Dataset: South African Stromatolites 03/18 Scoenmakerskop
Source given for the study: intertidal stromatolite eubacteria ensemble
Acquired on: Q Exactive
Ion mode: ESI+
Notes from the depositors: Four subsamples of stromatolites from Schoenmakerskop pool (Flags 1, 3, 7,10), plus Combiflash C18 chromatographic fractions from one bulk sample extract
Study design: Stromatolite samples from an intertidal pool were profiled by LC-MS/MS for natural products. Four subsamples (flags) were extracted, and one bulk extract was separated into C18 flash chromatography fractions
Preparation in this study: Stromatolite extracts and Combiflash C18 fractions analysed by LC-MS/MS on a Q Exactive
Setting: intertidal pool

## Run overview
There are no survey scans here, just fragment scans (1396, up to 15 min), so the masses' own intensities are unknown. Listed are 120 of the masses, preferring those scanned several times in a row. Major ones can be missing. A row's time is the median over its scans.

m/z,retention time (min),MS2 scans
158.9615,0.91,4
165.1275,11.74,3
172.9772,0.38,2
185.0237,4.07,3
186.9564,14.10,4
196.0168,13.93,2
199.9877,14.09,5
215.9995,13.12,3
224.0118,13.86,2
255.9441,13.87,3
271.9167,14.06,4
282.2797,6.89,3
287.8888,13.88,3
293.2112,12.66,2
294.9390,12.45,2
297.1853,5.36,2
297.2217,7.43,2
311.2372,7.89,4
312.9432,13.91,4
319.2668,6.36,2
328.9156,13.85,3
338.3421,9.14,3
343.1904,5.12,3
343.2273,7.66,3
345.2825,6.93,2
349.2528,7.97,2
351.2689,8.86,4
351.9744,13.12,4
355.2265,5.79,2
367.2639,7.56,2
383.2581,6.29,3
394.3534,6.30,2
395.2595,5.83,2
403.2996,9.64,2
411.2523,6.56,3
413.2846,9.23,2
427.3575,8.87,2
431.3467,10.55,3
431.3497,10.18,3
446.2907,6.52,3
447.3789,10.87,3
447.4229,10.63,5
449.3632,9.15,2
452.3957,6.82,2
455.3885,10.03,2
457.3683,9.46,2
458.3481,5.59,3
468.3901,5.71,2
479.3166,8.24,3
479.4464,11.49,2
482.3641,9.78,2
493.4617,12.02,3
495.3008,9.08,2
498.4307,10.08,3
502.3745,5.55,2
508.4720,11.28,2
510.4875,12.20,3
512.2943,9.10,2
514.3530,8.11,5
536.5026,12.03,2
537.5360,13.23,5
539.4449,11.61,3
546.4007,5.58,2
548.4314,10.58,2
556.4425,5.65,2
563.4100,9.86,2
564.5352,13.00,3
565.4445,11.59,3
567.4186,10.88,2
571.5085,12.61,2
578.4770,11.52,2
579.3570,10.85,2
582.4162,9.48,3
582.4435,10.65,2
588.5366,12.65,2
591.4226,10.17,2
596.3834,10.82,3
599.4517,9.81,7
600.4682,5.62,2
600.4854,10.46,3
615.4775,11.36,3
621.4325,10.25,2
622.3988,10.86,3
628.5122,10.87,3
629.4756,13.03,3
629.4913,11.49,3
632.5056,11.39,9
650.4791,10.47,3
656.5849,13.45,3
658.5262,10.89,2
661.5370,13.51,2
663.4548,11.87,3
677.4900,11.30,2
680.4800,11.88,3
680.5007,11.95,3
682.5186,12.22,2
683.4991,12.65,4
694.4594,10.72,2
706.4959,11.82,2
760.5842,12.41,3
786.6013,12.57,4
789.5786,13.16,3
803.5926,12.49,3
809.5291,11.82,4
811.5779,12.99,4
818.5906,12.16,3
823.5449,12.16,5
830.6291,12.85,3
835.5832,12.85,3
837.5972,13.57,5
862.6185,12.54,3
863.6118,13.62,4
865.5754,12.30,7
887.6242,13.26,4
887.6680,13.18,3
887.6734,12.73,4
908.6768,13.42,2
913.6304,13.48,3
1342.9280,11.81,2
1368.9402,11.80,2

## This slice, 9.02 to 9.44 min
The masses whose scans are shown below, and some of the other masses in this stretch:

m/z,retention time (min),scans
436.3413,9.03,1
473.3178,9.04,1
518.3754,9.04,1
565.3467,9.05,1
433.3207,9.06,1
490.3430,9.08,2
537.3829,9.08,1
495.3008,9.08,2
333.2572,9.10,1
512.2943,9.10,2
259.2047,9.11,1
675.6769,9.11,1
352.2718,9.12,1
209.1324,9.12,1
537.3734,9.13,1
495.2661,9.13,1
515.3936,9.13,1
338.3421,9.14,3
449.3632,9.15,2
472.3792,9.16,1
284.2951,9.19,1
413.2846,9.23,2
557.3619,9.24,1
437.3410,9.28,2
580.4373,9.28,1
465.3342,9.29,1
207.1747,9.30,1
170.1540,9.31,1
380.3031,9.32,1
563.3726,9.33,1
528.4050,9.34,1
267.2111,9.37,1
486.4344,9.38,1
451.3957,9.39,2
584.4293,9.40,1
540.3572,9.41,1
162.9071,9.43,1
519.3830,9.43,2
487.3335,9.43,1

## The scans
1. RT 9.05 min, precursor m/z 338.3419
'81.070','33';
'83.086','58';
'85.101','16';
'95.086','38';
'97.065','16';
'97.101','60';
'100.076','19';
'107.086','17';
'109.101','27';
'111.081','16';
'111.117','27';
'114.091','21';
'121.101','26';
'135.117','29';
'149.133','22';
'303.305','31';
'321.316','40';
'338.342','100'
The ion is C22H44NO+. Possibly formed in the source. Confidence 1.00.
Fragment ions: 81.070: C6H9+; 83.086: C6H11+; 85.101: C6H13+; 95.086: C7H11+; 97.065: C6H9O+; 97.101: C7H13+; 100.076: C5H10NO+; 107.086: C8H11+; 109.101: C8H13+; 111.081: C7H11O+; 111.117: C8H15+; 114.091: C6H12NO+; 135.117: C10H15+; 149.133: C11H17+; 303.305: C22H39+ (H2O + NH3 lost); 321.316: C22H41O+ (NH3 lost); 338.342: C22H44NO+ precursor

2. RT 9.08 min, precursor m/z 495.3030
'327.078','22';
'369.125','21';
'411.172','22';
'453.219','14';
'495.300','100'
Ion formula probably C29H45NaO3P+. This ion alone may not settle the call.

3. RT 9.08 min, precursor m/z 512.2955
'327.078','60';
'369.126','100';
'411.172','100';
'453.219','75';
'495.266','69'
Ion C30H43NO4P+, likely [M+NH4]+ of C30H39O4P; structure open. Confidence 0.96.
Structure candidates for C30H39O4P [M+NH4]+, most likely first: 0.21 bis[2,4-di(propan-2-yl)phenyl] phenyl phosphate, CC(C)c1ccc(OP(=O)(Oc2ccccc2)Oc2ccc(C(C)C)cc2C(C)C)c(C(C)C)c1; 0.12 bis[2,6-di(propan-2-yl)phenyl] phenyl phosphate, CC(C)c1cccc(C(C)C)c1OP(=O)(Oc1ccccc1)Oc1c(C(C)C)cccc1C(C)C; 0.67 something else
Fragment ions: 327.078: C18H16O4P+ (C12H27N lost); 369.126: C21H22O4P+ (C9H21N lost); 411.172: C24H28O4P+ (C6H15N lost); 453.219: C27H34O4P+ (C3H9N lost); 495.266: C30H40O4P+ (NH3 lost)

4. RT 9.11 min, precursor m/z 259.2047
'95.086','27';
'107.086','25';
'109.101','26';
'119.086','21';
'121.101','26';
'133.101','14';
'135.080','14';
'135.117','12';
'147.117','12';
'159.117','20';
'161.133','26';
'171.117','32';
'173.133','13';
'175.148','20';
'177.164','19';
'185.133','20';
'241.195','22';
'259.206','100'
The ion is C18H27O+. Confidence 1.00.
Fragment ions: 95.086: C7H11+ (C11H16O lost); 107.086: C8H11+ (C10H16O lost); 109.101: C8H13+ (C10H14O lost); 119.086: C9H11+ (C9H16O lost); 133.101: C10H13+ (C8H14O lost); 135.080: C9H11O+ (C9H16 lost); 135.117: C10H15+ (C8H12O lost); 147.117: C11H15+ (C7H12O lost); 159.117: C12H15+ (C6H12O lost); 161.133: C12H17+ (C6H10O lost); 171.117: C13H15+ (C5H12O lost); 173.133: C13H17+ (C5H10O lost); 175.148: C13H19+ (C5H8O lost); 177.164: C13H21+ (C5H6O lost); 185.133: C14H17+ (C4H10O lost); 241.195: C18H25+ (H2O lost); 259.206: C18H27O+ precursor

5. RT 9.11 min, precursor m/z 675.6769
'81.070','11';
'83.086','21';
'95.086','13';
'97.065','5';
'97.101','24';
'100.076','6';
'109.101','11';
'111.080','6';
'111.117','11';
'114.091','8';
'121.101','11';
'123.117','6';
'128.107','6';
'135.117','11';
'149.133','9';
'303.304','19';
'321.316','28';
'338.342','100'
The ion is C44H87N2O2+. Confidence 0.99.
Fragment ions: 81.070: C6H9+; 83.086: C6H11+; 95.086: C7H11+; 97.065: C6H9O+; 97.101: C7H13+; 100.076: C5H10NO+; 109.101: C8H13+; 111.080: C7H11O+; 111.117: C8H15+; 114.091: C6H12NO+; 123.117: C9H15+; 128.107: C7H14NO+; 135.117: C10H15+; 149.133: C11H17+; 303.304: C22H39+; 321.316: C22H41O+; 338.342: C22H44NO+

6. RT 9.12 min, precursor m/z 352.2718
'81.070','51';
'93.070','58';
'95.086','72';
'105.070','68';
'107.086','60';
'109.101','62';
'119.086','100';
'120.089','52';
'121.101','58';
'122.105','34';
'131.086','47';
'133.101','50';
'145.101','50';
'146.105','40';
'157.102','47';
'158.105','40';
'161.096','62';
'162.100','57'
Ion formula probably C25H35O+. The selected precursor is its M+1 isotope peak. Confidence 0.81.

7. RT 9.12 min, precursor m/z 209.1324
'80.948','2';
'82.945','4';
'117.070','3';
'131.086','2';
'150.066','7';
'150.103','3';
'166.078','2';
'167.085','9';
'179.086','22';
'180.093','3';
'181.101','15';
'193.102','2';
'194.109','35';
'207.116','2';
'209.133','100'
The ion is C16H17+. Confidence 0.99.
Fragment ions: 117.070: C9H9+ (C7H8 lost); 131.086: C10H11+ (C6H6 lost); 167.085: C13H11+ (C3H6 lost); 179.086: C14H11+ (C2H6 lost); 181.101: C14H13+ (C2H4 lost); 193.102: C15H13+ (CH4 lost); 194.109: C15H14+•; 209.133: C16H17+ precursor

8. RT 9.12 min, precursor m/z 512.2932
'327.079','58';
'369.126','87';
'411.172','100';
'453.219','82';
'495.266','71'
Ion C30H43NO4P+, likely [M+NH4]+ of C30H39O4P; structure open. Confidence 0.96.
Structure candidates for C30H39O4P [M+NH4]+, most likely first: 0.21 bis[2,4-di(propan-2-yl)phenyl] phenyl phosphate, CC(C)c1ccc(OP(=O)(Oc2ccccc2)Oc2ccc(C(C)C)cc2C(C)C)c(C(C)C)c1; 0.12 bis[2,6-di(propan-2-yl)phenyl] phenyl phosphate, CC(C)c1cccc(C(C)C)c1OP(=O)(Oc1ccccc1)Oc1c(C(C)C)cccc1C(C)C; 0.67 something else
Fragment ions: 327.079: C18H16O4P+ (C12H27N lost); 369.126: C21H22O4P+ (C9H21N lost); 411.172: C24H28O4P+ (C6H15N lost); 453.219: C27H34O4P+ (C3H9N lost); 495.266: C30H40O4P+ (NH3 lost)

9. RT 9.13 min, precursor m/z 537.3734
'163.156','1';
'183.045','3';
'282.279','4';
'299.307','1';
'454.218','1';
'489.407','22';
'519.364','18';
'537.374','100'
Mass differences fit H2O to 519.364. Tentative formulas, best first: C30H53N2O4S+ 0.36.

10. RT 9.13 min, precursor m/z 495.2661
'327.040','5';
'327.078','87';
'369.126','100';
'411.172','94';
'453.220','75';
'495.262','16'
Appears at about the same time as scan 3, and the two masses fit one molecule, C30H39O4P, as [M+NH4]+ there and [M+H]+ here. That would make the ion C30H40O4P+.
Structure candidates for C30H39O4P [M+H]+, most likely first: 0.25 bis[2,6-di(propan-2-yl)phenyl] phenyl phosphate, CC(C)c1cccc(C(C)C)c1OP(=O)(Oc1ccccc1)Oc1c(C(C)C)cccc1C(C)C; 0.13 bis[2,4-di(propan-2-yl)phenyl] phenyl phosphate, CC(C)c1ccc(OP(=O)(Oc2ccccc2)Oc2ccc(C(C)C)cc2C(C)C)c(C(C)C)c1; 0.03 CC(C)c1ccc(OP(=O)(Oc2ccccc2)Oc2ccc(C(C)C)c(C(C)C)c2)cc1C(C)C (in silico); 0.59 something else
Fragment ions: 327.078: C18H16O4P+ (C12H24 lost); 369.126: C21H22O4P+ (C9H18 lost); 411.172: C24H28O4P+ (C6H12 lost); 453.220: C27H34O4P+ (C3H6 lost); 495.262: C30H40O4P+ precursor

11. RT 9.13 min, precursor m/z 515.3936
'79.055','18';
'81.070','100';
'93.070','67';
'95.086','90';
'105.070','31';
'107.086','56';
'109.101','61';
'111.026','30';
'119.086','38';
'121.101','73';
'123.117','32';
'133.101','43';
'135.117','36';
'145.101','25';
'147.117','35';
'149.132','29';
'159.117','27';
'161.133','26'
Small ions: 161.133 C12H17+, 159.117 C12H15+, 149.132 C11H17+, 147.117 C11H15+, 145.101 C11H13+, 135.117 C10H15+, 133.101 C10H13+, 123.117 C9H15+, 119.086 C9H11+, 109.101 C8H13+, 107.086 C8H11+, 105.070 C8H9+, 95.086 C7H11+, 93.070 C7H9+, 81.070 C6H9+, 79.055 C6H7+. Tentative formulas, best first: C29H55O7+ 0.43.

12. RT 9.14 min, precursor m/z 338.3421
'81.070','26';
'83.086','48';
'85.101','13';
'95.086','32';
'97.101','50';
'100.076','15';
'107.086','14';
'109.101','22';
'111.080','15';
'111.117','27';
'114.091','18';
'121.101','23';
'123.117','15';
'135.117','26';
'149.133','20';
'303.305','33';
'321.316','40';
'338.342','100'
The ion is C22H44NO+. Possibly formed in the source. Confidence 1.00.
Fragment ions: 81.070: C6H9+; 83.086: C6H11+; 85.101: C6H13+; 95.086: C7H11+; 97.101: C7H13+; 100.076: C5H10NO+; 107.086: C8H11+; 109.101: C8H13+; 111.080: C7H11O+; 111.117: C8H15+; 114.091: C6H12NO+; 123.117: C9H15+; 135.117: C10H15+; 149.133: C11H17+; 303.305: C22H39+ (H2O + NH3 lost); 321.316: C22H41O+ (NH3 lost); 338.342: C22H44NO+ precursor

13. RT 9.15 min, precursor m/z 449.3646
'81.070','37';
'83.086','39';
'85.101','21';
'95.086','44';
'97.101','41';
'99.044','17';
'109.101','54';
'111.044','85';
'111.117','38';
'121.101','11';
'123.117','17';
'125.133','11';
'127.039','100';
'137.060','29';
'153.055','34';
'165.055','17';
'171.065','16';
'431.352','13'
Ion C28H49O4+, likely [M+H]+ of C28H48O4; structure open. Confidence 0.78.
Structure candidates for C28H48O4 [M+H]+, most likely first: 0.49 4-hydroxy-6-(2-oxotricosyl)pyran-2-one, CCCCCCCCCCCCCCCCCCCCCC(=O)Cc1cc(O)cc(=O)o1; 0.10 CC(=O)C1(O)C(C)=C(C)C(=O)C12CCC(CCCC(C)CCCC(C)CCCC(C)C)O2; 0.03 CCCCC=CCCCCCCCCCCCCCCCCC1(O)C(=O)C=CC(=O)C1O (in silico); 0.38 something else
Fragment ions: 81.070: C6H9+; 83.086: C6H11+; 85.101: C6H13+; 95.086: C7H11+; 97.101: C7H13+; 99.044: C5H7O2+; 109.101: C8H13+; 111.044: C6H7O2+; 111.117: C8H15+; 123.117: C9H15+; 125.133: C9H17+; 127.039: C6H7O3+; 137.060: C8H9O2+; 153.055: C8H9O3+; 165.055: C9H9O3+; 171.065: C8H11O4+; 431.352: C28H47O3+ (H2O lost)

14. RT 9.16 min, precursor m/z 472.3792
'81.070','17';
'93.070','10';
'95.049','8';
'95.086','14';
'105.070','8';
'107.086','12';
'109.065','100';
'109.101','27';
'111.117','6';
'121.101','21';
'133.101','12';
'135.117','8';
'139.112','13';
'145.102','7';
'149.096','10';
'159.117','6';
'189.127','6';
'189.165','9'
Ion C30H50NO3+, likely [M+NH4]+ of C30H46O3; structure open. Confidence 0.84.
Fragment ions: 81.070: C6H9+; 93.070: C7H9+; 95.049: C6H7O+; 95.086: C7H11+; 105.070: C8H9+; 107.086: C8H11+; 109.065: C7H9O+; 109.101: C8H13+; 111.117: C8H15+; 133.101: C10H13+; 135.117: C10H15+; 139.112: C9H15O+; 145.102: C11H13+; 149.096: C10H13O+; 159.117: C12H15+; 189.127: C13H17O+; 189.165: C14H21+

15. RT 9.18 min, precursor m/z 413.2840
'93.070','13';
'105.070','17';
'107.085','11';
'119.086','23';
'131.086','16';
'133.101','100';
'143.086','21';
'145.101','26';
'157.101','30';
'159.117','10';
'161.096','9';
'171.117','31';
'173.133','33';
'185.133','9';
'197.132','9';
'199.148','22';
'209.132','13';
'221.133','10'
Level 4: C30H37O+.
Fragment ions: 93.070: C7H9+; 105.070: C8H9+; 107.085: C8H11+; 119.086: C9H11+; 131.086: C10H11+; 133.101: C10H13+; 143.086: C11H11+; 145.101: C11H13+; 157.101: C12H13+; 159.117: C12H15+; 161.096: C11H13O+; 171.117: C13H15+; 173.133: C13H17+; 185.133: C14H17+; 197.132: C15H17+; 199.148: C15H19+; 209.132: C16H17+; 221.133: C17H17+ (C13H20O lost)

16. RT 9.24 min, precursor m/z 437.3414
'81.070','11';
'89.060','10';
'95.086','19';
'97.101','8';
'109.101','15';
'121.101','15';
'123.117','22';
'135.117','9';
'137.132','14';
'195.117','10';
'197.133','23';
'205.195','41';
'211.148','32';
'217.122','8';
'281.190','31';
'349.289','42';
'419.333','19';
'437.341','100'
Ion formula probably C30H45O2+. Confidence 0.65.
Fragment ions: 81.070: C6H9+; 95.086: C7H11+; 97.101: C7H13+; 109.101: C8H13+; 123.117: C9H15+; 135.117: C10H15+; 137.132: C10H17+; 195.117: C15H15+; 197.133: C15H17+; 205.195: C15H25+; 211.148: C16H19+; 217.122: C14H17O2+; 281.190: C20H25O+ (C10H20O lost); 349.289: C26H37+ (C4H8O2 lost); 419.333: C30H43O+ (H2O lost); 437.341: C30H45O2+ precursor

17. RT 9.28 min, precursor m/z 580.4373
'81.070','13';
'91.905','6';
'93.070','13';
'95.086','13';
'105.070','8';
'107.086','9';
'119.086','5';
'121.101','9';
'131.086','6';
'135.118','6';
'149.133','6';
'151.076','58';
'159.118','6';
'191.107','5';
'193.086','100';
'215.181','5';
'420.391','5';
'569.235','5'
Ion formula probably C37H58NO4+. Confidence 0.79.
Fragment ions: 81.070: C6H9+; 93.070: C7H9+; 95.086: C7H11+; 105.070: C8H9+; 107.086: C8H11+; 119.086: C9H11+; 131.086: C10H11+; 135.118: C10H15+; 149.133: C11H17+; 151.076: C9H11O2+; 159.118: C12H15+; 191.107: C12H15O2+; 193.086: C11H13O3+

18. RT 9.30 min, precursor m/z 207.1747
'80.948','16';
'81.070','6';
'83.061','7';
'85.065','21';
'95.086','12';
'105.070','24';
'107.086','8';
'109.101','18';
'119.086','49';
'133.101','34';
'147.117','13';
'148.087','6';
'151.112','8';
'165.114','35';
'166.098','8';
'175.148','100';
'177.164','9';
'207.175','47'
The ion is C14H23O+. Confidence 0.99.
Fragment ions: 81.070: C6H9+ (C8H14O lost); 85.065: C5H9O+ (C9H14 lost); 95.086: C7H11+ (C7H12O lost); 105.070: C8H9+ (C6H14O lost); 107.086: C8H11+ (C6H12O lost); 109.101: C8H13+ (C6H10O lost); 119.086: C9H11+ (C5H12O lost); 133.101: C10H13+ (C4H10O lost); 147.117: C11H15+ (C3H8O lost); 151.112: C10H15O+ (C4H8 lost); 175.148: C13H19+ (CH4O lost); 177.164: C13H21+ (CH2O lost); 207.175: C14H23O+ precursor

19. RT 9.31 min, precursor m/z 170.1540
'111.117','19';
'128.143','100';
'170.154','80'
Ion C10H20NO+, likely [M+H]+ of C10H19NO; structure open. Confidence 0.92.
Fragment ions: 111.117: C8H15+ (C2H5NO lost); 128.143: C8H18N+ (C2H2O lost); 170.154: C10H20NO+ precursor

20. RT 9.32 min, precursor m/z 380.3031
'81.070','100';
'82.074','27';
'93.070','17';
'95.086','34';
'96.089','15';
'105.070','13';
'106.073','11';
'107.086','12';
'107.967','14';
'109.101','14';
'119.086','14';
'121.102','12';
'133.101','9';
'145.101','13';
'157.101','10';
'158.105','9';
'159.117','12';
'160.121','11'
Small ions: 159.117 C12H15+, 157.101 C12H13+, 145.101 C11H13+, 133.101 C10H13+, 119.086 C9H11+, 109.101 C8H13+, 107.086 C8H11+, 105.070 C8H9+, 95.086 C7H11+, 93.070 C7H9+, 81.070 C6H9+.

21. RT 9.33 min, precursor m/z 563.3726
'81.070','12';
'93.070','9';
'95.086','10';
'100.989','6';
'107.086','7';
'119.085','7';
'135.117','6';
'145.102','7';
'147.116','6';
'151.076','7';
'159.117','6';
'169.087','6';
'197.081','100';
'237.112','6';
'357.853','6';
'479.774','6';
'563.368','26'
Tentative formulas, best first: C36H51O5+ 0.59; C29H56O8P+ 0.28. Under C36H51O5+: assigned ions: 237.112 C13H17O4+, 197.081 C10H13O4+, 169.087 C9H13O3+, 159.117 C12H15+, 151.076 C9H11O2+, 147.116 C11H15+, 145.102 C11H13+, 135.117 C10H15+, 119.085 C9H11+, 107.086 C8H11+, 95.086 C7H11+, 93.070 C7H9+, 81.070 C6H9+.

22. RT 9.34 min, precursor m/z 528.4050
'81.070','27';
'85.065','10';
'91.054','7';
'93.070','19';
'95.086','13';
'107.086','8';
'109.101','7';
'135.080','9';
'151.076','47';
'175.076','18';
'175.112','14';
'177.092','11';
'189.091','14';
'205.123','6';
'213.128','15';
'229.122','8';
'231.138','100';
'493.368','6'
The ion is C33H54NO4+. Confidence 1.00.
Fragment ions: 81.070: C6H9+; 85.065: C5H9O+; 91.054: C7H7+; 93.070: C7H9+; 95.086: C7H11+; 107.086: C8H11+; 109.101: C8H13+; 135.080: C9H11O+; 151.076: C9H11O2+; 175.076: C11H11O2+; 175.112: C12H15O+; 177.092: C11H13O2+; 189.091: C12H13O2+; 205.123: C13H17O2+; 213.128: C15H17O+; 229.122: C15H17O2+; 231.138: C15H19O2+; 493.368: C33H49O3+ (H2O + NH3 lost)

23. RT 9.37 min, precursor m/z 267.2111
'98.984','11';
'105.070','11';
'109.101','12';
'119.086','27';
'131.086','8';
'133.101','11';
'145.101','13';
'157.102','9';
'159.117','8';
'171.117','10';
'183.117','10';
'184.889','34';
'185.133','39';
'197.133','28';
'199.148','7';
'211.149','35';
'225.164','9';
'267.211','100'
The ion is C20H27+. Confidence 1.00.
Fragment ions: 105.070: C8H9+ (C12H18 lost); 109.101: C8H13+ (C12H14 lost); 119.086: C9H11+ (C11H16 lost); 131.086: C10H11+ (C10H16 lost); 133.101: C10H13+ (C10H14 lost); 145.101: C11H13+ (C9H14 lost); 157.102: C12H13+ (C8H14 lost); 159.117: C12H15+ (C8H12 lost); 171.117: C13H15+ (C7H12 lost); 183.117: C14H15+ (C6H12 lost); 185.133: C14H17+ (C6H10 lost); 197.133: C15H17+ (C5H10 lost); 199.148: C15H19+ (C5H8 lost); 211.149: C16H19+ (C4H8 lost); 225.164: C17H21+ (C3H6 lost); 267.211: C20H27+ precursor

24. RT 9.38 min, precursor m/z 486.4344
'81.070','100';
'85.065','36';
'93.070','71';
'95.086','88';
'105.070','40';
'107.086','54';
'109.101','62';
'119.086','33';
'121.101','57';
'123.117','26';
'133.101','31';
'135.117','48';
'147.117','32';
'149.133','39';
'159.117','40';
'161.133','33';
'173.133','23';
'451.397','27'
Ion C32H56NO2+, likely [M+NH4]+ of C32H52O2; structure open. Confidence 0.84.
Fragment ions: 81.070: C6H9+; 85.065: C5H9O+; 93.070: C7H9+; 95.086: C7H11+; 105.070: C8H9+; 107.086: C8H11+; 109.101: C8H13+; 119.086: C9H11+; 123.117: C9H15+; 133.101: C10H13+; 135.117: C10H15+; 147.117: C11H15+; 149.133: C11H17+; 159.117: C12H15+; 161.133: C12H17+; 173.133: C13H17+

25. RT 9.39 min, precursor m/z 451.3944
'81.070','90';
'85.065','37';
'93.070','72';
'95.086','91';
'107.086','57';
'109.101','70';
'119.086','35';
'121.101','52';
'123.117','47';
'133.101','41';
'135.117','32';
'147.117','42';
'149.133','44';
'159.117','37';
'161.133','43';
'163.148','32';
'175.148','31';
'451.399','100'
Elutes with scan 24, and the two masses fit one molecule, C32H52O2, as [M+NH4]+ there and [M+H-H2O]+ here. That would make the ion C32H51O+.
Fragment ions: 81.070: C6H9+; 93.070: C7H9+; 95.086: C7H11+; 107.086: C8H11+; 109.101: C8H13+; 119.086: C9H11+; 123.117: C9H15+; 133.101: C10H13+; 135.117: C10H15+; 147.117: C11H15+; 149.133: C11H17+; 159.117: C12H15+; 161.133: C12H17+; 163.148: C12H19+; 175.148: C13H19+; 451.399: C32H51O+ precursor

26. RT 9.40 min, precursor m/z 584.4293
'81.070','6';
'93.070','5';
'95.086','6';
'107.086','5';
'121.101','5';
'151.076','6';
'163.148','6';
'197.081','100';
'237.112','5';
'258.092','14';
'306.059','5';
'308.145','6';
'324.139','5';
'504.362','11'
Small ions: 163.148 C12H19+, 107.086 C8H11+, 95.086 C7H11+, 93.070 C7H9+, 81.070 C6H9+. Tentative formulas, best first: C29H63NO8P+ 0.23; C36H58NO5+ 0.14.

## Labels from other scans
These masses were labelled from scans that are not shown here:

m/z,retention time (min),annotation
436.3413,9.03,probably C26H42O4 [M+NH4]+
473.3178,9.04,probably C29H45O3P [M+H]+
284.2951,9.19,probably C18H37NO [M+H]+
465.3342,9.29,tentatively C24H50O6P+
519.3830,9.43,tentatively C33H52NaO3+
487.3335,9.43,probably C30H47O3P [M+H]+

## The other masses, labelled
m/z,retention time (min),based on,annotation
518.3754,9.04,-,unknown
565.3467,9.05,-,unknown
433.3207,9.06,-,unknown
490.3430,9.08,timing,probably [M+NH4]+ of the molecule that gives 473.3178 (C29H45O3P)
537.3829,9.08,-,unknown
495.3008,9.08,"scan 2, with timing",probably [M+Na]+ of the molecule that gives 473.3178 (C29H45O3P)
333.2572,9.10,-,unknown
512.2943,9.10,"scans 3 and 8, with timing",probably [M+NH4]+ of the molecule that gives 495.2661 (C30H39O4P)
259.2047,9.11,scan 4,C18H27O+
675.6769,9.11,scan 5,C44H87N2O2+
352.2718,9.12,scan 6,perhaps an isotope peak of C25H35O+
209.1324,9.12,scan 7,C16H17+
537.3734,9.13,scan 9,unknown
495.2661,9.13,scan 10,probably C30H39O4P [M+H]+
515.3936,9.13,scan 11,unknown
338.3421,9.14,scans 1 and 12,C22H44NO+
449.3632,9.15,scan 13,probably C28H48O4 [M+H]+
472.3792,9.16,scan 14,probably C30H46O3 [M+NH4]+
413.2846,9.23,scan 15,C30H37O+
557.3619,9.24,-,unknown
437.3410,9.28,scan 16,tentatively C30H45O2+
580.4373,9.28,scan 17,tentatively C37H58NO4+
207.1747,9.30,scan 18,C14H23O+
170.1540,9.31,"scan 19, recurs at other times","probably C10H19NO [M+H]+ (perhaps background, or a peak's tail)"
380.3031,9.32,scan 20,unknown
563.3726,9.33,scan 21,unknown
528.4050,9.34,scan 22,C33H54NO4+
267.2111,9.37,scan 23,C20H27+
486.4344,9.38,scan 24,probably C32H52O2 [M+NH4]+
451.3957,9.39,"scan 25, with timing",probably [M+H-H2O]+ of the molecule that gives 486.4344 (C32H52O2)
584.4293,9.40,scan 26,unknown
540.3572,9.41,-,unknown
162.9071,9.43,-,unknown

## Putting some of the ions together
- At 9.04 min, 3 masses probably come from one molecule, C29H45O3P: 473.3178 [M+H]+, 495.3008 [M+Na]+ and 490.3430 [M+NH4]+.
- At 9.13 min, 2 masses probably come from one molecule, C30H39O4P: 495.2661 [M+H]+ and 512.2943 [M+NH4]+.
- At 9.38 min, 2 masses probably come from one molecule, C32H52O2: 486.4344 [M+NH4]+ and 451.3957 [M+H-H2O]+.